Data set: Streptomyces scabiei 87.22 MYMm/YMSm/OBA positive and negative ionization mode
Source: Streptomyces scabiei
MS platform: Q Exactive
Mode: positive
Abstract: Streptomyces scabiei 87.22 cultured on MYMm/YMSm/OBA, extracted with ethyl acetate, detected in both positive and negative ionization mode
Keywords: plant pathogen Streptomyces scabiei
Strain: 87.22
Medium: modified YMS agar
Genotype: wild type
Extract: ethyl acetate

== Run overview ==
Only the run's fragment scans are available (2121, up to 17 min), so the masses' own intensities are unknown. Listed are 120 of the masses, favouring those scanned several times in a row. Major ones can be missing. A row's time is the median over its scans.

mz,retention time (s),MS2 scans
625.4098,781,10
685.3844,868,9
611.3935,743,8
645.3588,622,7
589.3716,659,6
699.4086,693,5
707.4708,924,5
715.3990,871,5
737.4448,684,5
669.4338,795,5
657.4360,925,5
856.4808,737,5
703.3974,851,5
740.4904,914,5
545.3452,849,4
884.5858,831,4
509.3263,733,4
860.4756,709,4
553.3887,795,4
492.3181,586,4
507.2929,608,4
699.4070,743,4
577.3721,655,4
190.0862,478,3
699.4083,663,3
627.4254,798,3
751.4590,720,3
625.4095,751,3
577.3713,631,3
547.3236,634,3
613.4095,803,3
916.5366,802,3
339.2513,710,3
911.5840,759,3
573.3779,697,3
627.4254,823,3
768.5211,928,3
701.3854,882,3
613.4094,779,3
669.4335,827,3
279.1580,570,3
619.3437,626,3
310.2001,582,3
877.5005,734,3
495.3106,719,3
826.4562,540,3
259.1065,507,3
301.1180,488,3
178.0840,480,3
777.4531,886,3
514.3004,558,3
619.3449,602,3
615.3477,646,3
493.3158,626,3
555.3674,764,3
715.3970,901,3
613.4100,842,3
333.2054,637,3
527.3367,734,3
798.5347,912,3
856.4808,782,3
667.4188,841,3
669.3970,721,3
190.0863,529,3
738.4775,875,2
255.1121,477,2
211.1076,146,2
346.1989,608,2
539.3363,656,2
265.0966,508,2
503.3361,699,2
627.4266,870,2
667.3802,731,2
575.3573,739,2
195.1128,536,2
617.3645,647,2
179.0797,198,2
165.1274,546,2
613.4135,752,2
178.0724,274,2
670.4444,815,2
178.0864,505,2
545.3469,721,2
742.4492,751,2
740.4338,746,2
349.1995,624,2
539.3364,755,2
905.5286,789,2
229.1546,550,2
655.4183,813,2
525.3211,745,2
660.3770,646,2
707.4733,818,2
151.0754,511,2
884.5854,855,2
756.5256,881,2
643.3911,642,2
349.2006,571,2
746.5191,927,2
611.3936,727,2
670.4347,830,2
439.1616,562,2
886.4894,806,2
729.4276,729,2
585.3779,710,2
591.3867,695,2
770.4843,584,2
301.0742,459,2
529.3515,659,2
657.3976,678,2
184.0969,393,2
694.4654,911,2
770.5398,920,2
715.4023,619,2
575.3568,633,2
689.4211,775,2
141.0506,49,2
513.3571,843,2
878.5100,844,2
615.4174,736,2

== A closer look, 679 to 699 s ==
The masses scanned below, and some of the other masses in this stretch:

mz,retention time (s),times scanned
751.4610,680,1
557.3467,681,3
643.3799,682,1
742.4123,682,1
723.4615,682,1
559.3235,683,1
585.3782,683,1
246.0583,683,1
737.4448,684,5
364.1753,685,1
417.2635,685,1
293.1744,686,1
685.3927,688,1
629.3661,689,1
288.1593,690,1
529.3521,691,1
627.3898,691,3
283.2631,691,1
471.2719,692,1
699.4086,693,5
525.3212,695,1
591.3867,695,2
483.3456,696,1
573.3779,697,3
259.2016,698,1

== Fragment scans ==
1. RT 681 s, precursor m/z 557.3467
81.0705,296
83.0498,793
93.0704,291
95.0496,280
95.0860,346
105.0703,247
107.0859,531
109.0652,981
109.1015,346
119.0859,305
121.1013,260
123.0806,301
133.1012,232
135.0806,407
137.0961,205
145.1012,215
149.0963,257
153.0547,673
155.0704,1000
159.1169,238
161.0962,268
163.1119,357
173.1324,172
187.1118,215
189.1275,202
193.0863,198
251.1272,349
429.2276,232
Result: Likely formula C33H48O7 ([M+H]+, ion C33H49O7+). Confidence 0.78.
Candidates for C33H48O7 [M+H]+, with the chance of each:
- Kazusamycin, CCC(C=CC1OC(=O)C=CC1C)=CC(C)CC=CC(C)=CC(CO)C(=O)C(C)C(O)C(C)CC(C)=CC(=O)O (0.10)
- something else (0.90)
Annotated peaks:
- 81.0705 C6H9+
- 83.0498 C5H7O+
- 93.0704 C7H9+
- 95.0496 C6H7O+
- 95.0860 C7H11+
- 105.0703 C8H9+
- 107.0859 C8H11+
- 109.0652 C7H9O+
- 109.1015 C8H13+
- 119.0859 C9H11+
- 121.1013 C9H13+
- 123.0806 C8H11O+
- 133.1012 C10H13+
- 135.0806 C9H11O+
- 137.0961 C9H13O+
- 145.1012 C11H13+
- 149.0963 C10H13O+
- 153.0547 C8H9O3+
- 155.0704 C8H11O3+
- 159.1169 C12H15+
- 161.0962 C11H13O+
- 163.1119 C11H15O+
- 173.1324 C13H17+
- 187.1118 C13H15O+
- 189.1275 C13H17O+
- 193.0863 C11H13O3+
- 251.1272 C14H19O4+
- 429.2276 C25H33O6+

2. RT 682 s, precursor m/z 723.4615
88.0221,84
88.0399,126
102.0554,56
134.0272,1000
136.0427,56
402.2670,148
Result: Low-mass fragments fit 102.0554 C4H8NO2+, 88.0399 C3H6NO2+. No formula scored well. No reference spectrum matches.

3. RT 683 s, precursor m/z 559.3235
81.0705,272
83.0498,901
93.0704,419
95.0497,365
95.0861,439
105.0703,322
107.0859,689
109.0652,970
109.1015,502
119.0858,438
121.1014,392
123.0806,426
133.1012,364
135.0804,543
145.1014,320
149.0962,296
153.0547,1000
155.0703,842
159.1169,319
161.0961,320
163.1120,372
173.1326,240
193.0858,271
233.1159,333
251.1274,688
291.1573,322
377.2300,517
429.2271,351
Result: Low-mass fragments fit 173.1326 C13H17+, 163.1120 C11H15O+, 159.1169 C12H15+, 155.0703 C8H11O3+, 153.0547 C8H9O3+, 149.0962 C10H13O+, 145.1014 C11H13+, 135.0804 C9H11O+, 133.1012 C10H13+, 123.0806 C8H11O+, 121.1014 C9H13+, 119.0858 C9H11+, 109.1015 C8H13+, 109.0652 C7H9O+, 107.0859 C8H11+, 105.0703 C8H9+, 95.0861 C7H11+, 95.0497 C6H7O+, 93.0704 C7H9+, 83.0498 C5H7O+, 81.0705 C6H9+. No formula scored well. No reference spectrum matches.

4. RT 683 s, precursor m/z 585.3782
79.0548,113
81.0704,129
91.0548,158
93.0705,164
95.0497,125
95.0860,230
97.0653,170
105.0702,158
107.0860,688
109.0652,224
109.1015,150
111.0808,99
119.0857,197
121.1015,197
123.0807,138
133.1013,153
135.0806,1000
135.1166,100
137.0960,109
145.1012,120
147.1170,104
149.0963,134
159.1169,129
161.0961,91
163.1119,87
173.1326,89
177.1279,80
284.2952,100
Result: The ion is C35H53O7+. Confidence 0.98.
Annotated peaks:
- 79.0548 C6H7+
- 81.0704 C6H9+
- 91.0548 C7H7+
- 93.0705 C7H9+
- 95.0497 C6H7O+
- 95.0860 C7H11+
- 97.0653 C6H9O+
- 105.0702 C8H9+
- 107.0860 C8H11+
- 109.0652 C7H9O+
- 109.1015 C8H13+
- 111.0808 C7H11O+
- 119.0857 C9H11+
- 121.1015 C9H13+
- 123.0807 C8H11O+
- 133.1013 C10H13+
- 135.0806 C9H11O+
- 135.1166 C10H15+
- 137.0960 C9H13O+
- 145.1012 C11H13+
- 147.1170 C11H15+
- 149.0963 C10H13O+
- 159.1169 C12H15+
- 161.0961 C11H13O+
- 163.1119 C11H15O+
- 173.1326 C13H17+
- 177.1279 C12H17O+

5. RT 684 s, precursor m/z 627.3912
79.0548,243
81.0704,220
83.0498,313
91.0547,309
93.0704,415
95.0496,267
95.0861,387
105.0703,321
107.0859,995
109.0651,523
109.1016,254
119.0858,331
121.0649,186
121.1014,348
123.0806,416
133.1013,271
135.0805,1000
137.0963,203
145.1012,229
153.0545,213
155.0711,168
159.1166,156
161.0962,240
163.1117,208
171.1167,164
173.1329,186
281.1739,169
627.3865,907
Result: Level 3: related to the [M+H]+ ion of carbenoxolone, CC1(C(=O)O)CCC2(C)CCC3(C)C(=CC(=O)C4C5(C)CCC(OC(=O)CCC(=O)O)C(C)(C)C5CCC43C)C2C1, with +C3H4O (+56.0262 Da). Ion C37H55O8+, neutral C37H54O8. The formula is firmer than the structure.
Annotated peaks:
- 79.0548 C6H7+
- 81.0704 C6H9+
- 83.0498 C5H7O+
- 91.0547 C7H7+
- 93.0704 C7H9+
- 95.0496 C6H7O+
- 95.0861 C7H11+
- 105.0703 C8H9+
- 107.0859 C8H11+
- 109.0651 C7H9O+
- 109.1016 C8H13+
- 119.0858 C9H11+
- 121.0649 C8H9O+
- 121.1014 C9H13+
- 123.0806 C8H11O+
- 133.1013 C10H13+
- 135.0805 C9H11O+
- 137.0963 C9H13O+
- 145.1012 C11H13+
- 159.1166 C12H15+
- 161.0962 C11H13O+
- 163.1117 C11H15O+
- 171.1167 C13H15+
- 173.1329 C13H17+
- 627.3865 precursor

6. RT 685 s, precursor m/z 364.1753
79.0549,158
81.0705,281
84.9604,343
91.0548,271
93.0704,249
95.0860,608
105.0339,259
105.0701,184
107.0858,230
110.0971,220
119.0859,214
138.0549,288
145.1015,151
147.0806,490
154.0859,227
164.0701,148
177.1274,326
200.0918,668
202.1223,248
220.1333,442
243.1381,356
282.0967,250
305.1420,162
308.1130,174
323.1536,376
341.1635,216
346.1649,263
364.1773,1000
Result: The ion is C19H26NO6+. Confidence 0.99.
Annotated peaks:
- 79.0549 C6H7+
- 81.0705 C6H9+
- 91.0548 C7H7+
- 93.0704 C7H9+
- 95.0860 C7H11+
- 105.0339 C7H5O+
- 105.0701 C8H9+
- 107.0858 C8H11+
- 110.0971 C7H12N+
- 119.0859 C9H11+
- 138.0549 C7H8NO2+
- 145.1015 C11H13+
- 147.0806 C10H11O+
- 154.0859 C8H12NO2+
- 164.0701 C9H10NO2+
- 177.1274 C12H17O+
- 200.0918 C9H14NO4+
- 202.1223 C13H16NO+
- 220.1333 C13H18NO2+
- 243.1381 C16H19O2+
- 308.1130 C15H18NO6+ (C4H8 lost)
- 346.1649 C19H24NO5+ (H2O lost)
- 364.1773 precursor

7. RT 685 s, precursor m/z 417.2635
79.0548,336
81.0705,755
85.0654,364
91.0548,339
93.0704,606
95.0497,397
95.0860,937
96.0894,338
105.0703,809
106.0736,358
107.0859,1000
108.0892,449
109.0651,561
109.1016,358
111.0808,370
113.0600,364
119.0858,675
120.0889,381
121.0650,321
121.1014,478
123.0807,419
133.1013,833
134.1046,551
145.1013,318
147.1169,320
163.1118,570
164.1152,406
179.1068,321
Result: The ion is C25H37O5+. Confidence 1.00.
Annotated peaks:
- 79.0548 C6H7+
- 81.0705 C6H9+
- 85.0654 C5H9O+
- 91.0548 C7H7+
- 93.0704 C7H9+
- 95.0497 C6H7O+
- 95.0860 C7H11+
- 105.0703 C8H9+
- 107.0859 C8H11+
- 109.0651 C7H9O+
- 109.1016 C8H13+
- 111.0808 C7H11O+
- 113.0600 C6H9O2+
- 119.0858 C9H11+
- 121.0650 C8H9O+
- 121.1014 C9H13+
- 123.0807 C8H11O+
- 133.1013 C10H13+
- 145.1013 C11H13+
- 147.1169 C11H15+
- 163.1118 C11H15O+
- 179.1068 C11H15O2+

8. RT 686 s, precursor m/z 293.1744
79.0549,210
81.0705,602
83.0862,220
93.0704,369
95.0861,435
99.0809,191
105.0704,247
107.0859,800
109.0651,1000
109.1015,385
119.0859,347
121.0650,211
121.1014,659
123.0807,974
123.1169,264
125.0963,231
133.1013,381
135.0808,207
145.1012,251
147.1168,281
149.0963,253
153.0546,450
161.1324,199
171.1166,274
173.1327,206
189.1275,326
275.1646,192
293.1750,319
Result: The ion is C17H25O4+. Confidence 0.99.
Annotated peaks:
- 79.0549 C6H7+
- 81.0705 C6H9+
- 83.0862 C6H11+
- 93.0704 C7H9+
- 95.0861 C7H11+
- 99.0809 C6H11O+
- 105.0704 C8H9+
- 107.0859 C8H11+
- 109.0651 C7H9O+
- 109.1015 C8H13+
- 119.0859 C9H11+
- 121.0650 C8H9O+
- 121.1014 C9H13+
- 123.0807 C8H11O+
- 123.1169 C9H15+
- 125.0963 C8H13O+
- 133.1013 C10H13+
- 135.0808 C9H11O+
- 145.1012 C11H13+
- 147.1168 C11H15+
- 149.0963 C10H13O+
- 153.0546 C8H9O3+
- 161.1324 C12H17+
- 171.1166 C13H15+
- 173.1327 C13H17+
- 189.1275 C13H17O+
- 275.1646 C17H23O3+ (H2O lost)
- 293.1750 precursor

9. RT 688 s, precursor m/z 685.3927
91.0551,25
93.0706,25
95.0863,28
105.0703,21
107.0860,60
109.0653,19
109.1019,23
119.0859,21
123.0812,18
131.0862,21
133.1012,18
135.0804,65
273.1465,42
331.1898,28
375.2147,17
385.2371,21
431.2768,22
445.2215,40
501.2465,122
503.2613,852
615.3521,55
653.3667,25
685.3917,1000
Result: Likely formula C37H58O10 ([M+Na]+, ion C37H58NaO10+). Confidence 0.93.
Annotated peaks:
- 107.0860 C8H11+
- 135.0804 C9H11O+
- 273.1465 C15H22NaO3+
- 445.2215 C23H34NaO7+
- 501.2465 C26H38NaO8+
- 503.2613 C26H40NaO8+
- 685.3917 precursor

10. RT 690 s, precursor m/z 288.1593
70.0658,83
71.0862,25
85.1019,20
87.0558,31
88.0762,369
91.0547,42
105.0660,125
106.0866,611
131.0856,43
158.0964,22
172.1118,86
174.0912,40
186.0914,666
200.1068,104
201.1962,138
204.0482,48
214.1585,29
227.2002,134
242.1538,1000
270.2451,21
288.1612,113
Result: Likely formula C17H21NO3 ([M+H]+, ion C17H22NO3+). Confidence 0.82.
Annotated peaks:
- 70.0658 C4H8N+
- 88.0762 C4H10NO+
- 91.0547 C7H7+
- 106.0866 C4H12NO2+
- 131.0856 C10H11+
- 172.1118 C12H14N+
- 186.0914 C12H12NO+
- 200.1068 C13H14NO+ (C4H8O2 lost)
- 242.1538 C16H20NO+ (CH2O2 lost)
- 288.1612 precursor

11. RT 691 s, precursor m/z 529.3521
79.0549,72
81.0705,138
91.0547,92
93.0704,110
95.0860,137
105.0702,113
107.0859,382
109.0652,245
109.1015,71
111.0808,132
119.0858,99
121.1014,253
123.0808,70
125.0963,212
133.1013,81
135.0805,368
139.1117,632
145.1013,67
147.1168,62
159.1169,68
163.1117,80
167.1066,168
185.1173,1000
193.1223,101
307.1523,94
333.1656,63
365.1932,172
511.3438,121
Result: The ion is C32H49O6+. Confidence 0.97.
Annotated peaks:
- 79.0549 C6H7+
- 81.0705 C6H9+
- 91.0547 C7H7+
- 93.0704 C7H9+
- 95.0860 C7H11+
- 105.0702 C8H9+
- 107.0859 C8H11+
- 109.0652 C7H9O+
- 109.1015 C8H13+
- 111.0808 C7H11O+
- 119.0858 C9H11+
- 121.1014 C9H13+
- 123.0808 C8H11O+
- 125.0963 C8H13O+
- 133.1013 C10H13+
- 135.0805 C9H11O+
- 139.1117 C9H15O+
- 145.1013 C11H13+
- 147.1168 C11H15+
- 159.1169 C12H15+
- 163.1117 C11H15O+
- 167.1066 C10H15O2+
- 185.1173 C10H17O3+
- 193.1223 C12H17O2+
- 511.3438 C32H47O5+ (H2O lost)

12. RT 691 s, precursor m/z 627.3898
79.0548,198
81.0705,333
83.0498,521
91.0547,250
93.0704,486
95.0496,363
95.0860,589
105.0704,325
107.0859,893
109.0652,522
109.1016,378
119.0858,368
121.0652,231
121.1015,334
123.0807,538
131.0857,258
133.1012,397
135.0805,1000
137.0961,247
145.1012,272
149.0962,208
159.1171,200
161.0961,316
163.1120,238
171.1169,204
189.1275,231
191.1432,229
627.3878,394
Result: Level 3: related to the [M+H]+ ion of carbenoxolone, CC1(C(=O)O)CCC2(C)CCC3(C)C(=CC(=O)C4C5(C)CCC(OC(=O)CCC(=O)O)C(C)(C)C5CCC43C)C2C1, with +C3H4O (+56.0262 Da). So [M+H]+ of C37H54O8. Treat the relationship as a lead only.
Annotated peaks:
- 79.0548 C6H7+
- 81.0705 C6H9+
- 83.0498 C5H7O+
- 91.0547 C7H7+
- 93.0704 C7H9+
- 95.0496 C6H7O+
- 95.0860 C7H11+
- 105.0704 C8H9+
- 107.0859 C8H11+
- 109.0652 C7H9O+
- 109.1016 C8H13+
- 119.0858 C9H11+
- 121.0652 C8H9O+
- 121.1015 C9H13+
- 123.0807 C8H11O+
- 131.0857 C10H11+
- 133.1012 C10H13+
- 135.0805 C9H11O+
- 137.0961 C9H13O+
- 145.1012 C11H13+
- 149.0962 C10H13O+
- 159.1171 C12H15+
- 161.0961 C11H13O+
- 163.1120 C11H15O+
- 171.1169 C13H15+
- 189.1275 C13H17O+
- 191.1432 C13H19O+
- 627.3878 precursor

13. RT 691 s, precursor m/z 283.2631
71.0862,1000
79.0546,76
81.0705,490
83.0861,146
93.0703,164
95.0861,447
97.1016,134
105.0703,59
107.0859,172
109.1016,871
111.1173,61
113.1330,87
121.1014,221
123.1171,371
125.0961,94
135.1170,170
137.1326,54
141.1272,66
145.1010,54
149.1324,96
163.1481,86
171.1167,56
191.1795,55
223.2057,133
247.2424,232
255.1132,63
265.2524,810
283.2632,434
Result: Likely formula C18H34O2 ([M+H]+, ion C18H35O2+). Confidence 0.76.
Annotated peaks:
- 71.0862 C5H11+
- 79.0546 C6H7+
- 81.0705 C6H9+
- 83.0861 C6H11+
- 93.0703 C7H9+
- 95.0861 C7H11+
- 97.1016 C7H13+
- 105.0703 C8H9+
- 107.0859 C8H11+
- 109.1016 C8H13+
- 111.1173 C8H15+
- 113.1330 C8H17+
- 121.1014 C9H13+
- 123.1171 C9H15+
- 125.0961 C8H13O+
- 135.1170 C10H15+
- 137.1326 C10H17+
- 141.1272 C9H17O+
- 149.1324 C11H17+
- 223.2057 C15H27O+ (C3H8O lost)
- 247.2424 C18H31+ (2 H2O lost)
- 265.2524 C18H33O+ (H2O lost)
- 283.2632 precursor

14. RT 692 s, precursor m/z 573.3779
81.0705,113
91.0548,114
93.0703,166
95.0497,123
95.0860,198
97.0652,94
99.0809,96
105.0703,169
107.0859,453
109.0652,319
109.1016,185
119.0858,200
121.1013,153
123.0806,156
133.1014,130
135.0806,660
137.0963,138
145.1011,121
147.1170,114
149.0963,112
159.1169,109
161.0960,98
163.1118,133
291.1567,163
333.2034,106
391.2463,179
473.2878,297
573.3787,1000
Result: The ion is C34H53O7+. Confidence 0.99.
Annotated peaks:
- 81.0705 C6H9+
- 91.0548 C7H7+
- 93.0703 C7H9+
- 95.0497 C6H7O+
- 95.0860 C7H11+
- 97.0652 C6H9O+
- 99.0809 C6H11O+
- 105.0703 C8H9+
- 107.0859 C8H11+
- 109.0652 C7H9O+
- 109.1016 C8H13+
- 119.0858 C9H11+
- 121.1013 C9H13+
- 123.0806 C8H11O+
- 133.1014 C10H13+
- 135.0806 C9H11O+
- 137.0963 C9H13O+
- 145.1011 C11H13+
- 147.1170 C11H15+
- 149.0963 C10H13O+
- 159.1169 C12H15+
- 161.0960 C11H13O+
- 163.1118 C11H15O+
- 573.3787 precursor

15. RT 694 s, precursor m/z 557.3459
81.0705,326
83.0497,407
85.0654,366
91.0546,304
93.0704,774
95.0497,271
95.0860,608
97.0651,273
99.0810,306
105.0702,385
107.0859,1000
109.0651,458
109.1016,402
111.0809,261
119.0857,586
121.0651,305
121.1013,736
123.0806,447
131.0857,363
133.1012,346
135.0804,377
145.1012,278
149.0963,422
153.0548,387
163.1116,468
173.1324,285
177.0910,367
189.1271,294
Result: Likely formula C33H48O7 ([M+H]+, ion C33H49O7+). Confidence 0.80.
Candidates for C33H48O7 [M+H]+, with the chance of each:
- Kazusamycin, CCC(C=CC1OC(=O)C=CC1C)=CC(C)CC=CC(C)=CC(CO)C(=O)C(C)C(O)C(C)CC(C)=CC(=O)O (0.10)
- something else (0.90)
Annotated peaks:
- 81.0705 C6H9+
- 83.0497 C5H7O+
- 85.0654 C5H9O+
- 91.0546 C7H7+
- 93.0704 C7H9+
- 95.0497 C6H7O+
- 95.0860 C7H11+
- 97.0651 C6H9O+
- 99.0810 C6H11O+
- 105.0702 C8H9+
- 107.0859 C8H11+
- 109.0651 C7H9O+
- 109.1016 C8H13+
- 111.0809 C7H11O+
- 119.0857 C9H11+
- 121.0651 C8H9O+
- 121.1013 C9H13+
- 123.0806 C8H11O+
- 131.0857 C10H11+
- 133.1012 C10H13+
- 135.0804 C9H11O+
- 145.1012 C11H13+
- 149.0963 C10H13O+
- 153.0548 C8H9O3+
- 163.1116 C11H15O+
- 173.1324 C13H17+
- 177.0910 C11H13O2+
- 189.1271 C13H17O+

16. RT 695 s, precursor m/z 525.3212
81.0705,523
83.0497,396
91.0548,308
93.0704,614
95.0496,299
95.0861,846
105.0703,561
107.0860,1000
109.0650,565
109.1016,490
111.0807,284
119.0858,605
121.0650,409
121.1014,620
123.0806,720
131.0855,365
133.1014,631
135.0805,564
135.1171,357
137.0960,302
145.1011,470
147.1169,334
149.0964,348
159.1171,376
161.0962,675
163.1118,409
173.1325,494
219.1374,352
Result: Tentative composition C32H45O6+. Confidence 0.61.
Annotated peaks:
- 81.0705 C6H9+
- 83.0497 C5H7O+
- 91.0548 C7H7+
- 93.0704 C7H9+
- 95.0496 C6H7O+
- 95.0861 C7H11+
- 105.0703 C8H9+
- 107.0860 C8H11+
- 109.0650 C7H9O+
- 109.1016 C8H13+
- 111.0807 C7H11O+
- 119.0858 C9H11+
- 121.0650 C8H9O+
- 121.1014 C9H13+
- 123.0806 C8H11O+
- 131.0855 C10H11+
- 133.1014 C10H13+
- 135.0805 C9H11O+
- 135.1171 C10H15+
- 137.0960 C9H13O+
- 145.1011 C11H13+
- 147.1169 C11H15+
- 149.0964 C10H13O+
- 159.1171 C12H15+
- 161.0962 C11H13O+
- 163.1118 C11H15O+
- 173.1325 C13H17+
- 219.1374 C14H19O2+

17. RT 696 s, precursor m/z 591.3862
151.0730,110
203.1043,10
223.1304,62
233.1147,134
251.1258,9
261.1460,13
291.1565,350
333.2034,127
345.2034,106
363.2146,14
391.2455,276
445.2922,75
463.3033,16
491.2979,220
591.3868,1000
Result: Likely formula C32H56O8 ([M+Na]+, ion C32H56NaO8+). Confidence 0.98.
Annotated peaks:
- 151.0730 C7H12NaO2+
- 223.1304 C11H20NaO3+
- 233.1147 C12H18NaO3+
- 291.1565 C15H24NaO4+
- 333.2034 C18H30NaO4+
- 345.2034 C19H30NaO4+
- 363.2146 C19H32NaO5+
- 391.2455 C21H36NaO5+
- 445.2922 C25H42NaO5+
- 463.3033 C25H44NaO6+
- 491.2979 C26H44NaO7+
- 591.3868 precursor

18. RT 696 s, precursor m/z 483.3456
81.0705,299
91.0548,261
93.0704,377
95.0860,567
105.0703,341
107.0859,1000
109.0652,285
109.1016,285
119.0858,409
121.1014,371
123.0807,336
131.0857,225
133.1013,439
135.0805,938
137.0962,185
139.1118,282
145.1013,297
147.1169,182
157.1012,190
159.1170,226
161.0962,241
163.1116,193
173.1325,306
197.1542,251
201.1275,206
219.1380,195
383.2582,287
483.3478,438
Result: The ion is C31H47O4+. Confidence 1.00.
Annotated peaks:
- 81.0705 C6H9+
- 91.0548 C7H7+
- 93.0704 C7H9+
- 95.0860 C7H11+
- 105.0703 C8H9+
- 107.0859 C8H11+
- 109.0652 C7H9O+
- 109.1016 C8H13+
- 119.0858 C9H11+
- 121.1014 C9H13+
- 123.0807 C8H11O+
- 131.0857 C10H11+
- 133.1013 C10H13+
- 135.0805 C9H11O+
- 137.0962 C9H13O+
- 139.1118 C9H15O+
- 145.1013 C11H13+
- 147.1169 C11H15+
- 157.1012 C12H13+
- 159.1170 C12H15+
- 161.0962 C11H13O+
- 163.1116 C11H15O+
- 173.1325 C13H17+
- 197.1542 C12H21O2+
- 201.1275 C14H17O+
- 219.1380 C14H19O2+
- 383.2582 C25H35O3+
- 483.3478 precursor

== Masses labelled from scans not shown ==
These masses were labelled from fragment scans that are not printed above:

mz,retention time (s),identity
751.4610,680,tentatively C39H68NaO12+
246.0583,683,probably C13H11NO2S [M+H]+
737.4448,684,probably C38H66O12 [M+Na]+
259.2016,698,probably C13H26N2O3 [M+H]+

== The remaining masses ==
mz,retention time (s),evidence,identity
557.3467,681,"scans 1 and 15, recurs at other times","probably C33H48O7 [M+H]+ (perhaps background, or a peak's tail)"
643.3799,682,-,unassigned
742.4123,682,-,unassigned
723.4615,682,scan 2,unassigned
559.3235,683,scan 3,unassigned
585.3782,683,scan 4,C35H53O7+
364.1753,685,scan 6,C19H26NO6+
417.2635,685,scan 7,C25H37O5+
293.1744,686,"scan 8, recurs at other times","C17H25O4+ (perhaps background, or a peak's tail)"
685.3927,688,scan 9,probably C37H58O10 [M+Na]+
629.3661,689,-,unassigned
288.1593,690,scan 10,probably C17H21NO3 [M+H]+
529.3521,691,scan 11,C32H49O6+
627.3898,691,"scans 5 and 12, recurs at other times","probably C37H54O8 [M+H]+ (perhaps background, or a peak's tail)"
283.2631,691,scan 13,probably C18H34O2 [M+H]+
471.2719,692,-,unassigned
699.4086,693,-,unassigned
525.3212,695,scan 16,tentatively C32H45O6+
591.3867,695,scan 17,probably C32H56O8 [M+Na]+
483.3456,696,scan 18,C31H47O4+
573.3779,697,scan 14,C34H53O7+